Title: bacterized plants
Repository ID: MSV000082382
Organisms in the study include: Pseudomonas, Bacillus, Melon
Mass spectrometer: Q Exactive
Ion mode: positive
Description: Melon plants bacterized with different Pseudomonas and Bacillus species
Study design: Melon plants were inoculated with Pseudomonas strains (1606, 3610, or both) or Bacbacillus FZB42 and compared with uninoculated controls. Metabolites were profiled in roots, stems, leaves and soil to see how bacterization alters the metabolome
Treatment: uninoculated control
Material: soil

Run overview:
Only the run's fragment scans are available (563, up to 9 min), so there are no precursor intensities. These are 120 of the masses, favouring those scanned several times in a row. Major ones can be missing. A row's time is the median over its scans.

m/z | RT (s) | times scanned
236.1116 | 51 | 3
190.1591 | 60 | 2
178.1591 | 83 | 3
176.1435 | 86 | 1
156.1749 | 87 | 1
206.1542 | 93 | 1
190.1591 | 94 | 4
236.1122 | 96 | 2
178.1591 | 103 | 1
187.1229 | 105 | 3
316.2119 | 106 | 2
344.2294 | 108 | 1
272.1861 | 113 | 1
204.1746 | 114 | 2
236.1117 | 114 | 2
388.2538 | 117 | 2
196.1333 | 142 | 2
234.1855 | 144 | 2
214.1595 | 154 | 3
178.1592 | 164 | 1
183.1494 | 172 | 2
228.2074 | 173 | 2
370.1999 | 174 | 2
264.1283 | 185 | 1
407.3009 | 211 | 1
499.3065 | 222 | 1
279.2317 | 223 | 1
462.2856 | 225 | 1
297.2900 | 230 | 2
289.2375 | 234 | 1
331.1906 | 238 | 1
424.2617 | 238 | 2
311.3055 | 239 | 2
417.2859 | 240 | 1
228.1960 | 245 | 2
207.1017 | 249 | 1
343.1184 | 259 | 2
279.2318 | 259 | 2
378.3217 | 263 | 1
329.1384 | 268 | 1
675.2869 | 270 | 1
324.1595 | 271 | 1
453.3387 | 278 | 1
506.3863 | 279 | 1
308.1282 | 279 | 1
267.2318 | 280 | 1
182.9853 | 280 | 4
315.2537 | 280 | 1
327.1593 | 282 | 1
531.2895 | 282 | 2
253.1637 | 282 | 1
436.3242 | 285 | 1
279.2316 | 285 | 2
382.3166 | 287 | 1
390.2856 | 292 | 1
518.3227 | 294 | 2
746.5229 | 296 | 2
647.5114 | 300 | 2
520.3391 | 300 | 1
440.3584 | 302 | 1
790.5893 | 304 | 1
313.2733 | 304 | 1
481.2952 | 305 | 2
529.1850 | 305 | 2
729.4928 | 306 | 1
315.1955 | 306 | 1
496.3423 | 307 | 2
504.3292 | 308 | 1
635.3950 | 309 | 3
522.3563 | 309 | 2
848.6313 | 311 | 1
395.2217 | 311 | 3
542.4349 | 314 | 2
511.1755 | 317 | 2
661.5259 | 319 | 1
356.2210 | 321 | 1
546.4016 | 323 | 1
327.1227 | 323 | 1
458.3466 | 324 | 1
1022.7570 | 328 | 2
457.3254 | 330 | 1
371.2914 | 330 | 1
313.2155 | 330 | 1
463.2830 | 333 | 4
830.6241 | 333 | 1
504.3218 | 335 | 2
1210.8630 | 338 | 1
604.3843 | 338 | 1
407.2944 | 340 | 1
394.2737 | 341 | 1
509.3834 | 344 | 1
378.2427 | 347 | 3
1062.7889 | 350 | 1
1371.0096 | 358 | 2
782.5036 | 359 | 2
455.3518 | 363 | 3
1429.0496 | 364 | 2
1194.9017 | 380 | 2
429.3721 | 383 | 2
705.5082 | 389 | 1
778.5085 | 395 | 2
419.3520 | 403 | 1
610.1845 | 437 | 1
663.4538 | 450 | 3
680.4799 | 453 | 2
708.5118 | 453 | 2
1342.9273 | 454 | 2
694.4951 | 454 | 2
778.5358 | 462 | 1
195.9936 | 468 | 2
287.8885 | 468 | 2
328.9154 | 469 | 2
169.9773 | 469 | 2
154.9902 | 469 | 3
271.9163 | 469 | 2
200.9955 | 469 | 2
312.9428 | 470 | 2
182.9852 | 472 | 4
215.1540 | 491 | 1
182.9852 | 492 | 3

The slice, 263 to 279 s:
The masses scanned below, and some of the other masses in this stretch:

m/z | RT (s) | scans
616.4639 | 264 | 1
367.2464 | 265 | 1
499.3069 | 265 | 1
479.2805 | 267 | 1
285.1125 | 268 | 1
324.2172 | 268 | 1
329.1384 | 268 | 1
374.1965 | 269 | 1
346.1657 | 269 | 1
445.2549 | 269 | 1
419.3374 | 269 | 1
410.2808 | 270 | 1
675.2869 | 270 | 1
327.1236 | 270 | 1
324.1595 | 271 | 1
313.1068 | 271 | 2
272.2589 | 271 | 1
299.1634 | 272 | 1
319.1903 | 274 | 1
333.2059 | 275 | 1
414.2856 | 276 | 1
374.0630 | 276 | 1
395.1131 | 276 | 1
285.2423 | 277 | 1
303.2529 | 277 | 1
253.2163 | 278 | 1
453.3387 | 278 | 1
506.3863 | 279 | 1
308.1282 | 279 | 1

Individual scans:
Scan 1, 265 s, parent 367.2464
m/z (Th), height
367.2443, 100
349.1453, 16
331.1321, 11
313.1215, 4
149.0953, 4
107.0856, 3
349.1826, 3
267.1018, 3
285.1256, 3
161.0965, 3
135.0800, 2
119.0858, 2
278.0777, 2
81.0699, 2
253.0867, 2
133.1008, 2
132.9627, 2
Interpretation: Best ion formula, uncertain: C19H36NaO5+. This ion alone may not settle the call.

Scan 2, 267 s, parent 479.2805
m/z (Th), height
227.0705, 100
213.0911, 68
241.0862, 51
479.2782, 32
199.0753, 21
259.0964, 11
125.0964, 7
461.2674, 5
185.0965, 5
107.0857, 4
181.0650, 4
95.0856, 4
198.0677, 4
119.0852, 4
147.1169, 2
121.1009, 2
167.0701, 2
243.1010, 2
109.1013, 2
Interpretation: Tentative formulas, best first: C30H39O5+ 0.89. If right, neutral C30H38O5, [M+H]+. Under C30H39O5+: assigned ions: 461.2674 C30H37O4+, 259.0964 C15H15O4+, 241.0862 C15H13O3+, 227.0705 C14H11O3+, 213.0911 C14H13O2+, 199.0753 C13H11O2+, 185.0965 C13H13O+, 181.0650 C13H9O+, 125.0964 C8H13O+, 107.0857 C8H11+, 95.0856 C7H11+.

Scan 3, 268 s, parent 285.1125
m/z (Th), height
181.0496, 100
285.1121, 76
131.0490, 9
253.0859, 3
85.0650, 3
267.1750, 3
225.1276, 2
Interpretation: Tentatively Flavokawain b, COc1cc(O)c(C(=O)C=Cc2ccccc2)c(OC)c1 or a related isomer (C17H16O4, [M+H]+).
Fragment ions:
285.1121 C17H17O4+ (precursor)
181.0496 C9H9O4+ (loss of C8H8)
131.0490 C9H7O+ (loss of C8H10O3)
Possible structures for C17H16O4 [M+H]+ (probability):
Flavokawain b, COc1cc(O)c(C(=O)C=Cc2ccccc2)c(OC)c1, p=0.18
Alpinetin Methyl Ether, COc1cc(OC)c2c(c1)OC(c1ccccc1)CC2=O, p=0.09
2',4'-dihydroxy-3'-methyl-6'-methoxychalcone, COc1cc(O)c(C)c(O)c1C(=O)C=Cc1ccccc1, p=0.03
none of these, p=0.70

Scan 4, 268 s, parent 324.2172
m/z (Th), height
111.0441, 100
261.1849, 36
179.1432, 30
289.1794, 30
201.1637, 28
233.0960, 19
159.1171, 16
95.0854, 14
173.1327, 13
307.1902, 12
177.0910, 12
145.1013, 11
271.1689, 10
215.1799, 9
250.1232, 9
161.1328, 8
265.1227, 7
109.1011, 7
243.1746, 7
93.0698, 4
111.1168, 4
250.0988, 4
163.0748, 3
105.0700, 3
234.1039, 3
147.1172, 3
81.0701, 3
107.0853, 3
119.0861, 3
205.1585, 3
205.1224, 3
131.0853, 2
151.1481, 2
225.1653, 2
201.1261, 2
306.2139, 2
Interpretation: Ion formula C18H30NO4+; adduct and structure open.
Fragment ions:
307.1902 C18H27O4+ (loss of NH3)
289.1794 C18H25O3+ (loss of H2O + NH3)
271.1689 C18H23O2+ (loss of 2 H2O + NH3)
261.1849 C17H25O2+ (loss of CH5NO2)
243.1746 C17H23O+
215.1799 C16H23+ (loss of C2H7NO4)
201.1637 C15H21+ (loss of C3H9NO4)
179.1432 C12H19O+ (loss of C6H11NO3)
177.0910 C11H13O2+ (loss of C7H17NO2)
173.1327 C13H17+ (loss of C5H13NO4)
161.1328 C12H17+ (loss of C6H13NO4)
159.1171 C12H15+ (loss of C6H15NO4)
145.1013 C11H13+ (loss of C7H17NO4)
111.0441 C6H7O2+
109.1011 C8H13+
95.0854 C7H11+

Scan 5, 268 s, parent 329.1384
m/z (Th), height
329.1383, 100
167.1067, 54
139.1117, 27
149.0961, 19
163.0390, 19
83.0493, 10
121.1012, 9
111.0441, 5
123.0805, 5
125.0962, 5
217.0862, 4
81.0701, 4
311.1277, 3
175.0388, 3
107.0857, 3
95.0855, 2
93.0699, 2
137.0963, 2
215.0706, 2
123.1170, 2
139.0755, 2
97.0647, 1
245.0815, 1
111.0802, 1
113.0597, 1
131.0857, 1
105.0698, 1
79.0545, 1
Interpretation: Ion formula C19H21O5+; adduct and structure open.
Fragment ions:
329.1383 C19H21O5+ (precursor)
311.1277 C19H19O4+ (loss of H2O)
217.0862 C13H13O3+ (loss of C6H8O2)
175.0388 C10H7O3+ (loss of C9H14O2)
167.1067 C10H15O2+ (loss of C9H6O3)
163.0390 C9H7O3+ (loss of C10H14O2)
149.0961 C10H13O+ (loss of C9H8O4)
139.1117 C9H15O+ (loss of C10H6O4)
125.0962 C8H13O+
123.0805 C8H11O+
121.1012 C9H13+
111.0441 C6H7O2+
107.0857 C8H11+
95.0855 C7H11+
93.0699 C7H9+
83.0493 C5H7O+
81.0701 C6H9+

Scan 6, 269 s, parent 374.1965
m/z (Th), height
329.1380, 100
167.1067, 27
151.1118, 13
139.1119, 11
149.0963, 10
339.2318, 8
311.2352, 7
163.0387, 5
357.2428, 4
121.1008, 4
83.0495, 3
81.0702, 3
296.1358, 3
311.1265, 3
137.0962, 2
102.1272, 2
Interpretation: Best ion formula, uncertain: C21H28NO5+.
Fragment ions:
329.1380 C19H21O5+ (loss of C2H7N)
167.1067 C10H15O2+
163.0387 C9H7O3+
151.1118 C10H15O+
149.0963 C10H13O+
139.1119 C9H15O+

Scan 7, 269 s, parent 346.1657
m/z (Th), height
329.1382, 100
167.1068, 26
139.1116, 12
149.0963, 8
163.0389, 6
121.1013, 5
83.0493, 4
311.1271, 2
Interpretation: Likely formula C19H20O5 ([M+NH4]+, ion C19H24NO5+).
Fragment ions:
329.1382 C19H21O5+ (loss of NH3)
167.1068 C10H15O2+ (loss of C9H9NO3)
163.0389 C9H7O3+ (loss of C10H17NO2)
149.0963 C10H13O+ (loss of C9H11NO4)
139.1116 C9H15O+
121.1013 C9H13+
Possible structures for C19H20O5 [M+NH4]+ (probability):
7-[3-(5,5-dimethyl-4-oxofuran-2-yl)butoxy]chromen-2-one, CC(CCOc1ccc2ccc(=O)oc2c1)C1=CC(=O)C(C)(C)O1, p=0.26
none of these, p=0.74

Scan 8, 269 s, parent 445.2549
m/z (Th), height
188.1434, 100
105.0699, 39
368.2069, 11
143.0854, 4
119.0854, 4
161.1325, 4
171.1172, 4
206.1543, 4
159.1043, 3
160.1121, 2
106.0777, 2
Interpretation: Fragments with one fitting formula: 105.0699 C8H9+. Tentative formulas, best first: C21H37N2O8+ 0.38.

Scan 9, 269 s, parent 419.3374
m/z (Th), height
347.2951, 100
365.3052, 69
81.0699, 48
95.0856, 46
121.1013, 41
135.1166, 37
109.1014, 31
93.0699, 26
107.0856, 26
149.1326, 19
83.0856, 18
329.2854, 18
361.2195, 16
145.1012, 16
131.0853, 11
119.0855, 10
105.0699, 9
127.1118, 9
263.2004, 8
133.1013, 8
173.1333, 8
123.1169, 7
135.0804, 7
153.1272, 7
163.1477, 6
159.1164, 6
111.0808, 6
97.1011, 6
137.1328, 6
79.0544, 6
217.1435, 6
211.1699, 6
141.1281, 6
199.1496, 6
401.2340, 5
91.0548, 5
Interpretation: Neutral losses: 3 H2O to 365.3052. Tentative formulas, best first: C23H47O6+ 0.79. If right, neutral C23H46O6, [M+H]+. Under C23H47O6+: assigned product ions: 365.3052 C23H41O3+, 347.2951 C23H39O2+, 329.2854 C23H37O+, 217.1435 C11H21O4+, 211.1699 C13H23O2+, 173.1333 C13H17+, 163.1477 C12H19+, 159.1164 C12H15+, 153.1272 C10H17O+, 149.1326 C11H17+, 145.1012 C11H13+, 141.1281 C9H17O+, 137.1328 C10H17+, 135.1166 C10H15+, 135.0804 C9H11O+, 133.1013 C10H13+, 131.0853 C10H11+, 127.1118 C8H15O+, 123.1169 C9H15+, 121.1013 C9H13+, 119.0855 C9H11+, 111.0808 C7H11O+, 109.1014 C8H13+, 107.0856 C8H11+, 105.0699 C8H9+, 97.1011 C7H13+, 95.0856 C7H11+, 93.0699 C7H9+, 91.0548 C7H7+, 83.0856 C6H11+, 81.0699 C6H9+, 79.0544 C6H7+.

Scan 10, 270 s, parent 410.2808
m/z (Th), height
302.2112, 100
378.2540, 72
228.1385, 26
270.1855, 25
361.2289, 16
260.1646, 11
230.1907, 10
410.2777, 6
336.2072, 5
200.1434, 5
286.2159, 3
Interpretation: [M+H]+ of C25H35N3O2. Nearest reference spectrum Marineosin a, [nH]1cccc1C1=NC2(OC(C)CC3CCCCCCCc4ccc([nH]4)C32)C(OC)C1; the fit is partial, so an isomer is as likely.
Fragment ions:
410.2777 C25H36N3O2+ (precursor)
378.2540 C24H32N3O+ (loss of CH4O)
361.2289 C24H29N2O+
336.2072 C21H26N3O+ (loss of C4H10O)
302.2112 C19H28NO2+ (loss of C6H8N2)
286.2159 C19H28NO+ (loss of C6H8N2O)
270.1855 C18H24NO+ (loss of C7H12N2O)
260.1646 C16H22NO2+ (loss of C9H14N2)
230.1907 C16H24N+ (loss of C9H12N2O2)
228.1385 C15H18NO+ (loss of C10H18N2O)
200.1434 C14H18N+

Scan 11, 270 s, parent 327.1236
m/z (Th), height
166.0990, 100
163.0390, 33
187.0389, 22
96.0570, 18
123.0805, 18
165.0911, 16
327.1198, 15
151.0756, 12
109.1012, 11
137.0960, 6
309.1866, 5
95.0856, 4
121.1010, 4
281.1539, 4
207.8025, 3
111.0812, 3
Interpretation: Ion formula C19H19O5+; adduct and structure open.
Fragment ions:
327.1198 C19H19O5+ (precursor)
187.0389 C11H7O3+ (loss of C8H12O2)
166.0990 C10H14O2+•
165.0911 C10H13O2+ (loss of C9H6O3)
163.0390 C9H7O3+ (loss of C10H12O2)
151.0756 C9H11O2+ (loss of C10H8O3)
137.0960 C9H13O+ (loss of C10H6O4)
123.0805 C8H11O+
109.1012 C8H13+
95.0856 C7H11+

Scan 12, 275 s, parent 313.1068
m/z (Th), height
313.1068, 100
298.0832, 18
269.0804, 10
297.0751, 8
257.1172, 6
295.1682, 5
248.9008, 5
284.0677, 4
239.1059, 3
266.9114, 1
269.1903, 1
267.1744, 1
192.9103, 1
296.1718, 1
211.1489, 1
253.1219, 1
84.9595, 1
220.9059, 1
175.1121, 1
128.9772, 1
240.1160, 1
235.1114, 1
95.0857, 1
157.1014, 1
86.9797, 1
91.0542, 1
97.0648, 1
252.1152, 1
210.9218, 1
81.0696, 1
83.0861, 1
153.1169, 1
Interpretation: Likely formula C18H16O5 ([M+H]+, ion C18H17O5+).
Fragment ions:
313.1068 C18H17O5+ (precursor)
298.0832 C17H14O5+•
297.0751 C17H13O5+ (loss of CH4)
284.0677 C16H12O5+•
269.0804 C16H13O4+ (loss of C2H4O)
257.1172 C16H17O3+ (loss of C2O2)
239.1059 C16H15O2+ (loss of C2H2O3)
235.1114 C17H15O+ (loss of CH2O4)
157.1014 C12H13+ (loss of C6H4O5)
95.0857 C7H11+
Possible structures for C18H16O5 [M+H]+ (probability):
2-(3,4-dimethoxyphenyl)-5-hydroxy-7-methylchromen-4-one, COc1ccc(-c2cc(=O)c3c(O)cc(C)cc3o2)cc1OC, p=0.07
COc1cc(-c2cc(=O)c3ccccc3o2)cc(OC)c1OC, p=0.05
2-(3,4-dimethoxyphenyl)-7-hydroxy-5-methylchromen-4-one, COc1ccc(-c2cc(=O)c3c(C)cc(O)cc3o2)cc1OC, p=0.04
none of these, p=0.84

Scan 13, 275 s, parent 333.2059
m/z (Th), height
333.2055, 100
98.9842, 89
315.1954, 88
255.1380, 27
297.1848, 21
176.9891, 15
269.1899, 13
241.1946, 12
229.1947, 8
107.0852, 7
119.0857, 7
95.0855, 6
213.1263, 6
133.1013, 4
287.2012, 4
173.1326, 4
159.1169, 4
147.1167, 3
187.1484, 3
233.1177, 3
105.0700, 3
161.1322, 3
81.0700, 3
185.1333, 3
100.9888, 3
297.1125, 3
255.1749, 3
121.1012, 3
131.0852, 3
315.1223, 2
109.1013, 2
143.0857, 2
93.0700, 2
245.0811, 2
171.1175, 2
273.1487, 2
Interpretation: Ion formula C20H29O4+; adduct and structure open.
Fragment ions:
333.2055 C20H29O4+ (precursor)
315.1954 C20H27O3+ (loss of H2O)
297.1848 C20H25O2+ (loss of 2 H2O)
287.2012 C19H27O2+ (loss of CH2O2)
269.1899 C19H25O+ (loss of CH2O2 + H2O)
255.1380 C17H19O2+
241.1946 C18H25+ (loss of C2H4O4)
229.1947 C17H25+ (loss of C3H4O4)
213.1263 C15H17O+ (loss of C5H12O3)
173.1326 C13H17+ (loss of C7H12O4)
159.1169 C12H15+ (loss of C8H14O4)
133.1013 C10H13+
119.0857 C9H11+
107.0852 C8H11+
95.0855 C7H11+

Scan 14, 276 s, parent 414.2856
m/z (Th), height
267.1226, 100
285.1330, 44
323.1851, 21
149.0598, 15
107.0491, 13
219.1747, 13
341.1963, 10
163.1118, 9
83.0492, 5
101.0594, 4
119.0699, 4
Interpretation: Ion formula C22H40NO6+; adduct and structure open. Much of the strong signal is not assigned to this ion.

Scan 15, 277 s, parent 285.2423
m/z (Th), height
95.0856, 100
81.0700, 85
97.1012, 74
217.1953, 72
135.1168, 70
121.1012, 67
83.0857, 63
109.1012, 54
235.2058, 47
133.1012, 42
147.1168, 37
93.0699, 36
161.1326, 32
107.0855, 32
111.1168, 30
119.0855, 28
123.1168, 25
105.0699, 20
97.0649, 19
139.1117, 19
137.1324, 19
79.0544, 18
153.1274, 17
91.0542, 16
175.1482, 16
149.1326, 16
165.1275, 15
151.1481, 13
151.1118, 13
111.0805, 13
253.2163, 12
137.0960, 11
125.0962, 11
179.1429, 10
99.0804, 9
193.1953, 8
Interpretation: Ion formula C17H33O3+; adduct and structure open. Class: Fatty Acyls.
Fragment ions:
253.2163 C16H29O2+ (loss of CH4O)
235.2058 C16H27O+
217.1953 C16H25+
193.1953 C14H25+ (loss of C3H8O3)
153.1274 C10H17O+ (loss of C7H16O2)
151.1481 C11H19+ (loss of C6H14O3)
151.1118 C10H15O+
149.1326 C11H17+
147.1168 C11H15+
139.1117 C9H15O+ (loss of C8H18O2)
137.1324 C10H17+ (loss of C7H16O3)
137.0960 C9H13O+
135.1168 C10H15+
133.1012 C10H13+
125.0962 C8H13O+ (loss of C9H20O2)
123.1168 C9H15+ (loss of C8H18O3)
121.1012 C9H13+
119.0855 C9H11+
111.1168 C8H15+ (loss of C9H18O3)
111.0805 C7H11O+ (loss of C10H22O2)
109.1012 C8H13+ (loss of C9H20O3)
107.0855 C8H11+
105.0699 C8H9+
99.0804 C6H11O+ (loss of C11H22O2)
97.1012 C7H13+ (loss of C10H20O3)
97.0649 C6H9O+ (loss of C11H24O2)
95.0856 C7H11+ (loss of C10H22O3)
93.0699 C7H9+
91.0542 C7H7+
83.0857 C6H11+
81.0700 C6H9+
79.0544 C6H7+

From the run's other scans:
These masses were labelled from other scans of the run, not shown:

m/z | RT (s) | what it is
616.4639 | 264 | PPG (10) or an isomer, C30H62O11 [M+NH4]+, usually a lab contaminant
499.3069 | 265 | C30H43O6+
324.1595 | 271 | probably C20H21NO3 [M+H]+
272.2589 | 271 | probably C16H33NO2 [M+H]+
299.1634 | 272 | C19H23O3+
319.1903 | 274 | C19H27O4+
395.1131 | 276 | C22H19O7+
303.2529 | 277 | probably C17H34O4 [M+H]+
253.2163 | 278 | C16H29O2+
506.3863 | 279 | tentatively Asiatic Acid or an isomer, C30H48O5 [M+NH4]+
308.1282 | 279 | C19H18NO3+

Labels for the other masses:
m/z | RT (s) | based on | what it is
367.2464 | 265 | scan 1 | tentatively C19H36NaO5+
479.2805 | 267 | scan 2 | unlabelled
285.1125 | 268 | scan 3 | tentatively Flavokawain b or an isomer, C17H16O4 [M+H]+
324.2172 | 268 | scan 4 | C18H30NO4+
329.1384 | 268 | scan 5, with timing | probably [M+H]+ of the molecule that gives 346.1657 (C19H20O5)
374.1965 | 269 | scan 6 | tentatively C21H28NO5+
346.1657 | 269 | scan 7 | probably C19H20O5 [M+NH4]+
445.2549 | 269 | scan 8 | unlabelled
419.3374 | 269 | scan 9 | unlabelled
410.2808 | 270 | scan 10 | tentatively Marineosin a or an isomer, C25H35N3O2 [M+H]+
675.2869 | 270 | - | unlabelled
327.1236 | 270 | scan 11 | C19H19O5+
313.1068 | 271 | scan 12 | probably C18H16O5 [M+H]+
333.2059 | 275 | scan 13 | C20H29O4+
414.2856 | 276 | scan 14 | probably C22H40NO6+ (the spectrum may be mixed)
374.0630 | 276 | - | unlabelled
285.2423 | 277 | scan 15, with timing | probably [M+H-H2O]+ of the molecule that gives 303.2529 (C17H34O4)
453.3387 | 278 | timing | probably [M+H-2H2O]+ of the molecule that gives 506.3863 (tentatively Asiatic Acid or an isomer)

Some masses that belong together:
- At 269 s, 2 masses probably come from one molecule, C19H20O5: 346.1657 [M+NH4]+ and 329.1384 [M+H]+.
- At 277 s, 2 masses probably come from one molecule, C17H34O4: 303.2529 [M+H]+ and 285.2423 [M+H-H2O]+.
- At 279 s, 2 masses probably come from one molecule, tentatively Asiatic Acid or an isomer (C30H48O5): 506.3863 [M+NH4]+ and 453.3387 [M+H-2H2O]+.